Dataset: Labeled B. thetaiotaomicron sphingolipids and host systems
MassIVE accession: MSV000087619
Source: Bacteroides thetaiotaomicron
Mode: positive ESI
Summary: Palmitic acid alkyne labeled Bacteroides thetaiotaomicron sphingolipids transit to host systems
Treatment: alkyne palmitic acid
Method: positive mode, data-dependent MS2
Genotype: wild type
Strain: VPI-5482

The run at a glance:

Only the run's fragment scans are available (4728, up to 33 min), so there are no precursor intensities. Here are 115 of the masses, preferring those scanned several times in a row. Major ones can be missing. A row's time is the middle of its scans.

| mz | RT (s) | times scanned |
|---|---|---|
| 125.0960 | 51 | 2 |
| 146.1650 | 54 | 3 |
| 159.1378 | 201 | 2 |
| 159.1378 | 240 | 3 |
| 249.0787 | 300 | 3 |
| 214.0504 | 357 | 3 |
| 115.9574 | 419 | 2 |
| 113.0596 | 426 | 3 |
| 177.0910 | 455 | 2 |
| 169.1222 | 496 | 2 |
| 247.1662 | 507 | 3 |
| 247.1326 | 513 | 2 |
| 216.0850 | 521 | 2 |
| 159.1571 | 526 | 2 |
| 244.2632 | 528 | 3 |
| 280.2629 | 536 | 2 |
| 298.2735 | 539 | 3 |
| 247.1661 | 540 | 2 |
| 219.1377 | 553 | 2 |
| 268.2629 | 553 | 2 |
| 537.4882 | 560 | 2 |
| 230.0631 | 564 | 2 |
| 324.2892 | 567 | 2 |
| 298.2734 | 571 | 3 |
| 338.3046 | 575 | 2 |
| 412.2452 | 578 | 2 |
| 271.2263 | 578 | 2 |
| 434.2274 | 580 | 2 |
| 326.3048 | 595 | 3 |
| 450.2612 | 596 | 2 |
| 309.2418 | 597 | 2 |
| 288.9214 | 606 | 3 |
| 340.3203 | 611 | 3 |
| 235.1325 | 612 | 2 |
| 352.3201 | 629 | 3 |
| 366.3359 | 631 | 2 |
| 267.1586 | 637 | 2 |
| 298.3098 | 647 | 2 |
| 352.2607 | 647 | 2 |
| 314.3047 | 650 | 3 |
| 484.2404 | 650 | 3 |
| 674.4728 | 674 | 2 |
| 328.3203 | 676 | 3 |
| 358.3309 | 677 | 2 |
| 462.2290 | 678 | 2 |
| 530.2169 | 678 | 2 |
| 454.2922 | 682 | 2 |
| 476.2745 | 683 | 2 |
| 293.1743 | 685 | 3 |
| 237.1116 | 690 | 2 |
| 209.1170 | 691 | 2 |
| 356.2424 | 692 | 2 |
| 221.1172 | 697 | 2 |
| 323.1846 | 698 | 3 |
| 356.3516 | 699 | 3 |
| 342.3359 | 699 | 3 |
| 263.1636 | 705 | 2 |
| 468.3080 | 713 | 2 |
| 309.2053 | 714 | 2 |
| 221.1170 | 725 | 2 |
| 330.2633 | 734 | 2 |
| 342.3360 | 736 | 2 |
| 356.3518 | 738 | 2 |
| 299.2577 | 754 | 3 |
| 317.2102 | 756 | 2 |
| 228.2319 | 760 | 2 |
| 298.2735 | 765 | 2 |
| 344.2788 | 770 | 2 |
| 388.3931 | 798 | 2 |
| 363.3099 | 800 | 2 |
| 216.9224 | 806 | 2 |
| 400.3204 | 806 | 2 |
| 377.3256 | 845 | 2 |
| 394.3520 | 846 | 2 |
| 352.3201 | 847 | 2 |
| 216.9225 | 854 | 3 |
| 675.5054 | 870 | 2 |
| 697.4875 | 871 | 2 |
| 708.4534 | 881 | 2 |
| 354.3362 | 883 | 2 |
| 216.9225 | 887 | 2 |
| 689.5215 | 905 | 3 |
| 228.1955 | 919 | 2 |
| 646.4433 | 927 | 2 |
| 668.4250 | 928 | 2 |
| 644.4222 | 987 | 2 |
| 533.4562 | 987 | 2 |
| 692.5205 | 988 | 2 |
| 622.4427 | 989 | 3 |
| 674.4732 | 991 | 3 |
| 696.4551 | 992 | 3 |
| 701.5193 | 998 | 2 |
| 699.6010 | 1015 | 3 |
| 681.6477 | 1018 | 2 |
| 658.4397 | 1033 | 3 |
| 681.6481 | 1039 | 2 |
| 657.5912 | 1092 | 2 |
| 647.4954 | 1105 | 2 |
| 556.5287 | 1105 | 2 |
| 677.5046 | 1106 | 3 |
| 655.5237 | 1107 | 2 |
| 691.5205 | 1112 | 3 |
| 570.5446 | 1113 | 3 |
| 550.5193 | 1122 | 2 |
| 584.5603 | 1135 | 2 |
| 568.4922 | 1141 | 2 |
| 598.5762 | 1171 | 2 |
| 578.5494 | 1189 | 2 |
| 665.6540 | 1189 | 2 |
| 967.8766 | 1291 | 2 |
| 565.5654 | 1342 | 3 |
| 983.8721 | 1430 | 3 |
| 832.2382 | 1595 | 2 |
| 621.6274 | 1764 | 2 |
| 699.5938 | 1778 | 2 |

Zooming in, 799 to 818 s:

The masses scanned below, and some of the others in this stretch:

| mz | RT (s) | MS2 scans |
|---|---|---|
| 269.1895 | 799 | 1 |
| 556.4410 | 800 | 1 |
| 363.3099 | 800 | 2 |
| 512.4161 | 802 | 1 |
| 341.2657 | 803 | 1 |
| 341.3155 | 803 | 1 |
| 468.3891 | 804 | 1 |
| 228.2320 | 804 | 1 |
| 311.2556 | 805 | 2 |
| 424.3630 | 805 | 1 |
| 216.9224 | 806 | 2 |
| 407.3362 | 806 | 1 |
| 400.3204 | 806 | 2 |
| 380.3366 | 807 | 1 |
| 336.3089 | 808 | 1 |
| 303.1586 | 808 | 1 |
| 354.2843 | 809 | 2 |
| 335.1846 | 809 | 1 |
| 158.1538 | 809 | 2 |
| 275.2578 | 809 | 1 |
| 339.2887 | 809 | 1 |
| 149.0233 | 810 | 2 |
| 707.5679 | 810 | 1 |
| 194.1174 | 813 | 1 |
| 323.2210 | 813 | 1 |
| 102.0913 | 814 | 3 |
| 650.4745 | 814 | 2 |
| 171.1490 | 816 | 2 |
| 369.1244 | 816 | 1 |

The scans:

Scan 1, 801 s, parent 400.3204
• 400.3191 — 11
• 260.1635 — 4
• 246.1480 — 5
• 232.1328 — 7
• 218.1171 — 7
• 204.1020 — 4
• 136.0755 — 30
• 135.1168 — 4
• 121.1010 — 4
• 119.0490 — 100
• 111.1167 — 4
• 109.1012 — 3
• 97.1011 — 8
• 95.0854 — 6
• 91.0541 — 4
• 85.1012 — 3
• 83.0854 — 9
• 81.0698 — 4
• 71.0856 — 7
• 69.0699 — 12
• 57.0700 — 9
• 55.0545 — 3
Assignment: Level 3: related to FA 18:1 amide of phenethylamine, with +O -H2 (+13.9793 Da). Formula C26H41NO2, [M+H]+. Reads as CH2 oxidized to a carbonyl. Treat the relationship as a lead only.
Peak formulas, by exact mass: 81.0698 C6H9+; 83.0854 C6H11+; 85.1012 C6H13+; 95.0854 C7H11+; 97.1011 C7H13+; 109.1012 C8H13+; 111.1167 C8H15+; 119.0490 C8H7O+; 121.1010 C9H13+; 135.1168 C10H15+; 136.0755 C8H10NO+; 204.1020 C12H14NO2+; 218.1171 C13H16NO2+; 232.1328 C14H18NO2+; 246.1480 C15H20NO2+; 260.1635 C16H22NO2+; 400.3191 precursor

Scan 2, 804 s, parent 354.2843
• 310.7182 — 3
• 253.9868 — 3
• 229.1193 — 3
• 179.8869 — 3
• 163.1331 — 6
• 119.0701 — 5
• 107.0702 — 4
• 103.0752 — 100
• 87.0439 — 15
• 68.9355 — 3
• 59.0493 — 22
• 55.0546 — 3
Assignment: Ion C17H40NO6+, likely [M+NH4]+ of C17H36O6; structure open. Confidence 0.93.
Structure candidates for C17H36O6 [M+NH4]+, most likely first: CCCCOCCOCCOCOCCOCCOCCCC, p=0.38; none of these, p=0.62
Peak formulas, by exact mass: 59.0493 C3H7O+; 87.0439 C4H7O2+; 103.0752 C5H11O2+; 119.0701 C5H11O3+; 163.1331 C8H19O3+

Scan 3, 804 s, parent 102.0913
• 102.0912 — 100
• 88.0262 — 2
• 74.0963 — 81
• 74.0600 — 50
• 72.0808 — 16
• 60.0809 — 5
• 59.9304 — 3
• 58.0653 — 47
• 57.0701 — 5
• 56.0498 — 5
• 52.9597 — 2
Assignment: Composition C5H12NO+; not identified further. Possibly formed in the source. Confidence 1.00.
Peak formulas, by exact mass: 56.0498 C3H6N+ (C2H6O lost); 57.0701 C4H9+ (CH3NO lost); 58.0653 C3H8N+ (C2H4O lost); 60.0809 C3H10N+ (C2H2O lost); 72.0808 C4H10N+ (CH2O lost); 74.0600 C3H8NO+ (C2H4 lost); 74.0963 C4H12N+ (CO lost); 102.0912 precursor

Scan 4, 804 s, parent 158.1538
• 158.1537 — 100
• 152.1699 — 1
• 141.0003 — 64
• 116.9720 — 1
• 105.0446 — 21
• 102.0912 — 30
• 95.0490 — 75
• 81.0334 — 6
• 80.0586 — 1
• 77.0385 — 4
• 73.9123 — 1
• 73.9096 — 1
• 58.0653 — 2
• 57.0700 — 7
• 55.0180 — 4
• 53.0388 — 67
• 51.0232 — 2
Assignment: Ion C9H20NO+, likely [M+H]+ of C9H19NO; structure open.

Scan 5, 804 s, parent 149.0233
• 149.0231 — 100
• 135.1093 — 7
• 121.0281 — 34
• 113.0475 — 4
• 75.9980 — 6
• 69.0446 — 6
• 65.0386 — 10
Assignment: Composition C8H5O3+; not identified further. Confidence 1.00.
Peak formulas, by exact mass: 65.0386 C5H5+ (C3O3 lost); 121.0281 C7H5O2+ (CO lost); 149.0231 precursor

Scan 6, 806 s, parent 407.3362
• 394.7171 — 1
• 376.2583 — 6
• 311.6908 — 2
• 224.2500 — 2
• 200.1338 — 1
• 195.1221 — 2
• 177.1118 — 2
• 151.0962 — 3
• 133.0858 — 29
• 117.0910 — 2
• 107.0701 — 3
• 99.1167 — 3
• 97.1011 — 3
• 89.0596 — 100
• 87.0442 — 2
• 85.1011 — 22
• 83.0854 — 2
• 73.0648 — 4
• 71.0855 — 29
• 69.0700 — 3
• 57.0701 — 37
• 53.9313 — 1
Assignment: [M+H]+, C22H46O6, CCCCCCCCCCCCOCCOCCOCCOCCOCCO, Laureth-5 [level 2] Chain isomers are possible.
Peak formulas, by exact mass: 57.0701 C4H9+; 69.0700 C5H9+; 71.0855 C5H11+; 73.0648 C4H9O+; 83.0854 C6H11+; 85.1011 C6H13+; 87.0442 C4H7O2+; 97.1011 C7H13+; 99.1167 C7H15+; 117.0910 C6H13O2+; 151.0962 C6H15O4+; 195.1221 C8H19O5+

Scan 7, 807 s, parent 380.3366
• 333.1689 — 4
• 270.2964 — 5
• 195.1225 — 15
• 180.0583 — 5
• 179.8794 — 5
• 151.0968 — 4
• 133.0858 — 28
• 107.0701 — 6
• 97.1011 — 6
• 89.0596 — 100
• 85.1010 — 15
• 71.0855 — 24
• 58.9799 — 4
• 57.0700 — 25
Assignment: Likely 3,6,9,12-Tetraoxatetracosan-1-ol, CCCCCCCCCCCCOCCOCCOCCOCCO or a close isomer (C20H42O5, [M+NH4]+). Confidence 0.80.
Peak formulas, by exact mass: 57.0700 C4H9+; 71.0855 C5H11+; 85.1010 C6H13+; 97.1011 C7H13+; 107.0701 C4H11O3+; 151.0968 C6H15O4+; 195.1225 C8H19O5+

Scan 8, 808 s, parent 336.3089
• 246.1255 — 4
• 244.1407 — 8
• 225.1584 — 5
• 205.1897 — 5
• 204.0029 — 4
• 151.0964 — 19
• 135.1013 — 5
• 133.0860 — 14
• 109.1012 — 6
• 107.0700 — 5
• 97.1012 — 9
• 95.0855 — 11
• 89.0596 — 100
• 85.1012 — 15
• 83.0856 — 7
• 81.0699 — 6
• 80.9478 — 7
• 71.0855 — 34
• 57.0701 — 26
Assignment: Small ions: 151.0964 C6H15O4+, 133.0860 C6H13O3+, 109.1012 C8H13+, 97.1012 C7H13+, 95.0855 C7H11+, 89.0596 C4H9O2+, 85.1012 C6H13+, 83.0856 C6H11+, 81.0699 C6H9+, 71.0855 C5H11+, 57.0701 C4H9+.

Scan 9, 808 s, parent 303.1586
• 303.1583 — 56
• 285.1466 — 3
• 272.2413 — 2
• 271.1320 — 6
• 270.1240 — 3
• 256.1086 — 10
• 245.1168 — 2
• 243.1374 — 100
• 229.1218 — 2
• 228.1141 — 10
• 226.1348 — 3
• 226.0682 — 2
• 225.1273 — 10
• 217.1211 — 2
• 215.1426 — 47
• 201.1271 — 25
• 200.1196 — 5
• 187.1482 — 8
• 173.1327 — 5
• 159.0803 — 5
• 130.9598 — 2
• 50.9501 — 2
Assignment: Composition C18H23O4+; not identified further. Confidence 0.98.
Peak formulas, by exact mass: 159.0803 C11H11O+; 173.1327 C13H17+; 187.1482 C14H19+; 201.1271 C14H17O+; 215.1426 C15H19O+ (C3H4O3 lost); 225.1273 C16H17O+ (C2H6O3 lost); 228.1141 C15H16O2+•; 243.1374 C16H19O2+ (C2H4O2 lost); 256.1086 C16H16O3+•; 271.1320 C17H19O3+ (CH4O lost); 303.1583 precursor

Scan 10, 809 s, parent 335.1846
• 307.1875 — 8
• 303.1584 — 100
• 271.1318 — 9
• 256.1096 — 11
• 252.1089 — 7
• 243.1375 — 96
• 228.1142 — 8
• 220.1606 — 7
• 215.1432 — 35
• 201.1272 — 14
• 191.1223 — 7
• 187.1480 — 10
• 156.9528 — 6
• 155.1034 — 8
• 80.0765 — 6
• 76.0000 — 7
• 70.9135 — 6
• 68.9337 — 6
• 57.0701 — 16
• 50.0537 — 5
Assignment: Mass differences fit CH4O to 303.1584. Formula candidates: C19H27O5+ 0.70. Under C19H27O5+: fragment formulas: 303.1584 C18H23O4+, 271.1318 C17H19O3+, 243.1375 C16H19O2+, 215.1432 C15H19O+, 201.1272 C14H17O+, 187.1480 C14H19+, 57.0701 C4H9+.

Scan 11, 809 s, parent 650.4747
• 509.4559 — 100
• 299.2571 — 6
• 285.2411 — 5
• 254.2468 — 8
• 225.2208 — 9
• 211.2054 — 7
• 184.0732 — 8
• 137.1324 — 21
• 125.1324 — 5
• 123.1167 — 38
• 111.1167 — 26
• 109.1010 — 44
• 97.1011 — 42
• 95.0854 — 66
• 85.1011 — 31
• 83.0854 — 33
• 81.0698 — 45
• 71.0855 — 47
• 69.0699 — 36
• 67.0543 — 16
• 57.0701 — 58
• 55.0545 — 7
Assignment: Composition C34H69NO8P+; not identified further. Confidence 1.00.
Peak formulas, by exact mass: 55.0545 C4H7+; 57.0701 C4H9+; 67.0543 C5H7+; 69.0699 C5H9+; 71.0855 C5H11+; 81.0698 C6H9+; 83.0854 C6H11+; 85.1011 C6H13+; 95.0854 C7H11+; 97.1011 C7H13+; 109.1010 C8H13+; 111.1167 C8H15+; 123.1167 C9H15+; 125.1324 C9H17+; 137.1324 C10H17+; 184.0732 C5H15NO4P+; 211.2054 C14H27O+; 225.2208 C15H29O+; 254.2468 C16H32NO+; 299.2571 C18H35O3+; 509.4559 C32H61O4+

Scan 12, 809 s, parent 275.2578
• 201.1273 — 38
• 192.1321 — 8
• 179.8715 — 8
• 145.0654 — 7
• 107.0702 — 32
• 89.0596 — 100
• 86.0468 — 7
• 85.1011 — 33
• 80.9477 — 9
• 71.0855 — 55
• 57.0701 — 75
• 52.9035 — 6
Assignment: Likely 2-(2-dodecoxyethoxy)ethanol, CCCCCCCCCCCCOCCOCCO or a close isomer (C16H34O3, [M+H]+). Confidence 0.75.
Peak formulas, by exact mass: 57.0701 C4H9+; 71.0855 C5H11+; 85.1011 C6H13+; 107.0702 C4H11O3+

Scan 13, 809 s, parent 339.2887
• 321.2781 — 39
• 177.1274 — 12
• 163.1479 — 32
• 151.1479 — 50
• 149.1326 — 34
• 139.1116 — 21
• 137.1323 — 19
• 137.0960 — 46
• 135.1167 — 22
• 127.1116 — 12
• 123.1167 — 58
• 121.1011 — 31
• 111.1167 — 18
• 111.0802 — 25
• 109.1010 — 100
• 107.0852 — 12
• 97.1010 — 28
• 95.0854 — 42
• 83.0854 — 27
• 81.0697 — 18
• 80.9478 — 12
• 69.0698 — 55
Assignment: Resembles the [M+H-H2O]+ spectrum of MG 16:1 (m/z 311.2581); the precursor differs by +C2H4. Ion formula C21H39O3+. The link is tentative.
Peak formulas, by exact mass: 69.0698 C5H9+; 81.0697 C6H9+; 83.0854 C6H11+; 95.0854 C7H11+; 97.1010 C7H13+; 107.0852 C8H11+; 109.1010 C8H13+; 111.0802 C7H11O+; 111.1167 C8H15+; 121.1011 C9H13+; 123.1167 C9H15+; 127.1116 C8H15O+; 135.1167 C10H15+; 137.1323 C10H17+; 139.1116 C9H15O+; 149.1326 C11H17+; 151.1479 C11H19+; 163.1479 C12H19+

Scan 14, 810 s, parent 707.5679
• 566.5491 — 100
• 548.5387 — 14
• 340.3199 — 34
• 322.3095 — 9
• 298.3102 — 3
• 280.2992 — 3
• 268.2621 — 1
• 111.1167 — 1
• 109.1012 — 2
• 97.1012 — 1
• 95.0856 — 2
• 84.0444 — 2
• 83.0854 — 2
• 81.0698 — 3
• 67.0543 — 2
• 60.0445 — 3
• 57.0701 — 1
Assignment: Ion C38H80N2O7P+, likely [M+H]+ of C38H79N2O7P; structure open. Confidence 0.96.
Peak formulas, by exact mass: 322.3095 C21H40NO+; 340.3199 C21H42NO2+; 548.5387 C36H70NO2+; 566.5491 C36H72NO3+

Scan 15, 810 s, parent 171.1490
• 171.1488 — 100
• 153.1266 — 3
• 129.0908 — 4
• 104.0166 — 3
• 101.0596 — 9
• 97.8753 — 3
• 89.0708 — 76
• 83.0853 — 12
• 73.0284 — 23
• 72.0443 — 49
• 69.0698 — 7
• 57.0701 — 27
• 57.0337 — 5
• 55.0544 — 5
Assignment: Ion C9H19N2O+, likely [M+H]+ of C9H18N2O; structure open. Confidence 0.93.
Structure candidates for C9H18N2O [M+H]+, most likely first: 3-Cyclohexyl-1,1-dimethylurea, CN(C)C(=O)NC1CCCCC1, p=0.30; none of these, p=0.70
Peak formulas, by exact mass: 55.0544 C4H7+; 57.0337 C3H5O+; 57.0701 C4H9+; 69.0698 C5H9+; 72.0443 C3H6NO+ (C6H13N lost); 83.0853 C6H11+ (C3H8N2O lost); 89.0708 C3H9N2O+ (C6H10 lost); 171.1488 precursor

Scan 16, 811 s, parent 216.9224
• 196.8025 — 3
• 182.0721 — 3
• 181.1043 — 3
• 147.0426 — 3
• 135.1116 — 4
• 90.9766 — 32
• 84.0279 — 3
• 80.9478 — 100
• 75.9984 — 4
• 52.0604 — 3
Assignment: Likely salt cluster ion: C2O2ClF3Na3+. A better scan would help confirm this. Confidence 0.95.

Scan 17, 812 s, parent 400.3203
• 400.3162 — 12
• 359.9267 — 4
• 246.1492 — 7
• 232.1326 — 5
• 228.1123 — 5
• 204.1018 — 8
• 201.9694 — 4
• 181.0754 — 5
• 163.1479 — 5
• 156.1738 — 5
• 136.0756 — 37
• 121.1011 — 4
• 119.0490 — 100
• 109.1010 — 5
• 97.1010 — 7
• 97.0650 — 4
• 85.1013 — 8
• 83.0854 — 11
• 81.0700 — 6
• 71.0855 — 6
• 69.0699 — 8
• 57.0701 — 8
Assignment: Level 3: related to FA 18:1 amide of phenethylamine, with +O -H2 (+13.9793 Da). That gives C26H41NO2 ([M+H]+). The link is tentative.
Peak formulas, by exact mass: 81.0700 C6H9+; 83.0854 C6H11+; 85.1013 C6H13+; 97.0650 C6H9O+; 97.1010 C7H13+; 109.1010 C8H13+; 119.0490 C8H7O+; 121.1011 C9H13+; 136.0756 C8H10NO+; 204.1018 C12H14NO2+; 232.1326 C14H18NO2+; 246.1492 C15H20NO2+; 400.3162 precursor

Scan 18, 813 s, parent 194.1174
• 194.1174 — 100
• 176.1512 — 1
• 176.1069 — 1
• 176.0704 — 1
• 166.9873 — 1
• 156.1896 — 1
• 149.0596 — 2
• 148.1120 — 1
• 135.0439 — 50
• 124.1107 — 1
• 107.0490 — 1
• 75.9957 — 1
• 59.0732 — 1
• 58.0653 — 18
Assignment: [M]+ of C11H16NO2; a weak lead is (4-carboxyphenyl)methyl-trimethylazanium, C[N+](C)(C)Cc1ccc(C(=O)O)cc1 or something close to it. Confidence 0.52.
Structure candidates for C11H16NO2 [M]+, most likely first: (4-carboxyphenyl)methyl-trimethylazanium, C[N+](C)(C)Cc1ccc(C(=O)O)cc1, p=0.35; (3-carboxyphenyl)methyl-trimethylazanium, C[N+](C)(C)Cc1cccc(C(=O)O)c1, p=0.06; none of these, p=0.59
Peak formulas, by exact mass: 58.0653 C3H8N+; 135.0439 C8H7O2+ (C3H9N lost); 194.1174 precursor

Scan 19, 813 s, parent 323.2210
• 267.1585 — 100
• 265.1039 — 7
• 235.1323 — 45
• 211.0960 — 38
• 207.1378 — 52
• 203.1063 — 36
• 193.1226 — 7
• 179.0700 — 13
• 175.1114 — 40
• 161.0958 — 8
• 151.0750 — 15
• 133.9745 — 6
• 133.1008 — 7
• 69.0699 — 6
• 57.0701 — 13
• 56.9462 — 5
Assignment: Ion C19H31O4+, likely [M+H]+ of C19H30O4; structure open. Confidence 0.87.
Peak formulas, by exact mass: 57.0701 C4H9+; 69.0699 C5H9+; 133.1008 C10H13+; 151.0750 C9H11O2+; 161.0958 C11H13O+; 175.1114 C12H15O+; 179.0700 C10H11O3+; 193.1226 C12H17O2+; 207.1378 C13H19O2+; 211.0960 C11H15O4+; 235.1323 C14H19O3+ (C5H12O lost); 267.1585 C15H23O4+ (C4H8 lost)

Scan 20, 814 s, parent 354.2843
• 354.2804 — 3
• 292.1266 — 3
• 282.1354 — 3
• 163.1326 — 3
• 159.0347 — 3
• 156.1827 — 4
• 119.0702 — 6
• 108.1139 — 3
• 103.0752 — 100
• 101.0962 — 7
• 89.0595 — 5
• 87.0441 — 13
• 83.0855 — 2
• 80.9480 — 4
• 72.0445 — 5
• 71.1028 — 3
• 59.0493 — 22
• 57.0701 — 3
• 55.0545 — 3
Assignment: Ion C17H40NO6+, likely [M+NH4]+ of C17H36O6; structure open. Confidence 0.93.
Structure candidates for C17H36O6 [M+NH4]+, most likely first: CCCCOCCOCCOCOCCOCCOCCCC, p=0.38; none of these, p=0.62
Peak formulas, by exact mass: 59.0493 C3H7O+; 87.0441 C4H7O2+; 89.0595 C4H9O2+; 101.0962 C6H13O+; 103.0752 C5H11O2+; 119.0702 C5H11O3+; 354.2804 precursor

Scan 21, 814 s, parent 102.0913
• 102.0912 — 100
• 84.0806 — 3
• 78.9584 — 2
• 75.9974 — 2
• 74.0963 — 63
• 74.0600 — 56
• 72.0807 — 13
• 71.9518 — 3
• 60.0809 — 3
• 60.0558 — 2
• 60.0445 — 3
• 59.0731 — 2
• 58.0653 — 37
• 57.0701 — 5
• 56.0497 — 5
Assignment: Composition C5H12NO+; not identified further. Possibly formed in the source. Confidence 1.00.
Peak formulas, by exact mass: 56.0497 C3H6N+ (C2H6O lost); 57.0701 C4H9+ (CH3NO lost); 58.0653 C3H8N+ (C2H4O lost); 60.0445 C2H6NO+ (C3H6 lost); 60.0809 C3H10N+ (C2H2O lost); 72.0807 C4H10N+ (CH2O lost); 74.0600 C3H8NO+ (C2H4 lost); 74.0963 C4H12N+ (CO lost); 84.0806 C5H10N+ (H2O lost); 102.0912 precursor

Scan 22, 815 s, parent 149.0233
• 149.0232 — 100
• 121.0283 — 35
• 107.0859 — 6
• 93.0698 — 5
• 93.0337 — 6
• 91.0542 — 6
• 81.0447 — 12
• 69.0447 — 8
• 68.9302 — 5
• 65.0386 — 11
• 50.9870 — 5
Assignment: Composition C8H5O3+; not identified further. Confidence 0.99.
Peak formulas, by exact mass: 65.0386 C5H5+ (C3O3 lost); 93.0337 C6H5O+ (C2O2 lost); 121.0283 C7H5O2+ (CO lost); 149.0232 precursor

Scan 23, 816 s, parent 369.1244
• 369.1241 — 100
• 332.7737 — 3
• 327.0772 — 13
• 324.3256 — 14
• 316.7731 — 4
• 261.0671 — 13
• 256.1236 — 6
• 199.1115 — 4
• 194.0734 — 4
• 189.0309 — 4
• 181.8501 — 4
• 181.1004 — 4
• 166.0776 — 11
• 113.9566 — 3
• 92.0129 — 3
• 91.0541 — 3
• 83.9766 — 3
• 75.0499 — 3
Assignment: Composition C21H22O4P+; not identified further. Confidence 0.92.
Peak formulas, by exact mass: 91.0541 C7H7+; 166.0776 C13H10+•; 181.1004 C14H13+; 189.0309 C7H10O4P+; 199.1115 C14H15O+; 256.1236 C20H16+•; 261.0671 C14H14O3P+; 327.0772 C18H16O4P+ (C3H6 lost); 369.1241 precursor

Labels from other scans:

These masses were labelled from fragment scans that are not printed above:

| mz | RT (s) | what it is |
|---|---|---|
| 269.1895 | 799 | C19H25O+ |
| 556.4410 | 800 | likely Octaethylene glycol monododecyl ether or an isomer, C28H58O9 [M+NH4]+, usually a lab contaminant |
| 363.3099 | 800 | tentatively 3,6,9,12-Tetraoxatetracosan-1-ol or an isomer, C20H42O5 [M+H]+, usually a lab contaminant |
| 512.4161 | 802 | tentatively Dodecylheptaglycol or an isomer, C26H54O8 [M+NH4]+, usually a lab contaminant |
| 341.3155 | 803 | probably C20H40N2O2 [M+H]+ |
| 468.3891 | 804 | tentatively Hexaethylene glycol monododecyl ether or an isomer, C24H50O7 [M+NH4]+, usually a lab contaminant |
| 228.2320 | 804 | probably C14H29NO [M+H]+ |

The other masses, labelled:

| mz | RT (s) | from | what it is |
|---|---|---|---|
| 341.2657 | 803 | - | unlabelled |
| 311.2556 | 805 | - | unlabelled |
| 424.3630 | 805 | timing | probably [M+NH4]+ of the molecule that gives 407.3362 (putatively Laureth-5 or an isomer), usually a lab contaminant |
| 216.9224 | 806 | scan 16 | probably a salt cluster ion |
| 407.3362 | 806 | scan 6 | putatively Laureth-5 or an isomer, C22H46O6 [M+H]+, usually a lab contaminant |
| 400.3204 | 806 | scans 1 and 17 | probably C26H41NO2 [M+H]+ |
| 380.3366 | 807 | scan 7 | likely 3,6,9,12-Tetraoxatetracosan-1-ol or an isomer, C20H42O5 [M+NH4]+, usually a lab contaminant |
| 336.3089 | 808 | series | probably an ethoxylated polymer, in a series with steps of C2H4O |
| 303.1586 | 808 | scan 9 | C18H23O4+ |
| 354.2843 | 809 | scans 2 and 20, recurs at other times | probably C17H36O6 [M+NH4]+ (perhaps background, or a peak's tail) |
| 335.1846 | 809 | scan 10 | unlabelled |
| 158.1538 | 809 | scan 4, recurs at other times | probably C9H19NO [M+H]+ (perhaps background, or a peak's tail) |
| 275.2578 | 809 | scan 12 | likely 2-(2-dodecoxyethoxy)ethanol or an isomer, C16H34O3 [M+H]+, usually a lab contaminant |
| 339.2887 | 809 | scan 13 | C21H39O3+ |
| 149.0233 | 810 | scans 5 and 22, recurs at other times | C8H5O3+ (perhaps background, or a peak's tail) |
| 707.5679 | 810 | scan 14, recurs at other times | probably C38H79N2O7P [M+H]+ (perhaps background, or a peak's tail) |
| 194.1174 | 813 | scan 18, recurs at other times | tentatively (4-carboxyphenyl)methyl-trimethylazanium or an isomer, C11H16NO2 [M]+, usually a lab contaminant (perhaps background, or a peak's tail) |
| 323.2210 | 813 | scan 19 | probably C19H30O4 [M+H]+ |
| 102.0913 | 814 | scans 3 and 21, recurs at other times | C5H12NO+ (perhaps background, or a peak's tail) |
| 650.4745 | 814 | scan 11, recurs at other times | C34H69NO8P+ (perhaps background, or a peak's tail) |
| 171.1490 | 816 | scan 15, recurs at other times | probably C9H18N2O [M+H]+ (perhaps background, or a peak's tail) |
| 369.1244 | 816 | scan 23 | C21H22O4P+ |

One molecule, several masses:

- At 806 s, 2 masses probably come from one molecule, putatively Laureth-5 or an isomer (C22H46O6), usually a lab contaminant: 407.3362 [M+H]+ and 424.3630 [M+NH4]+.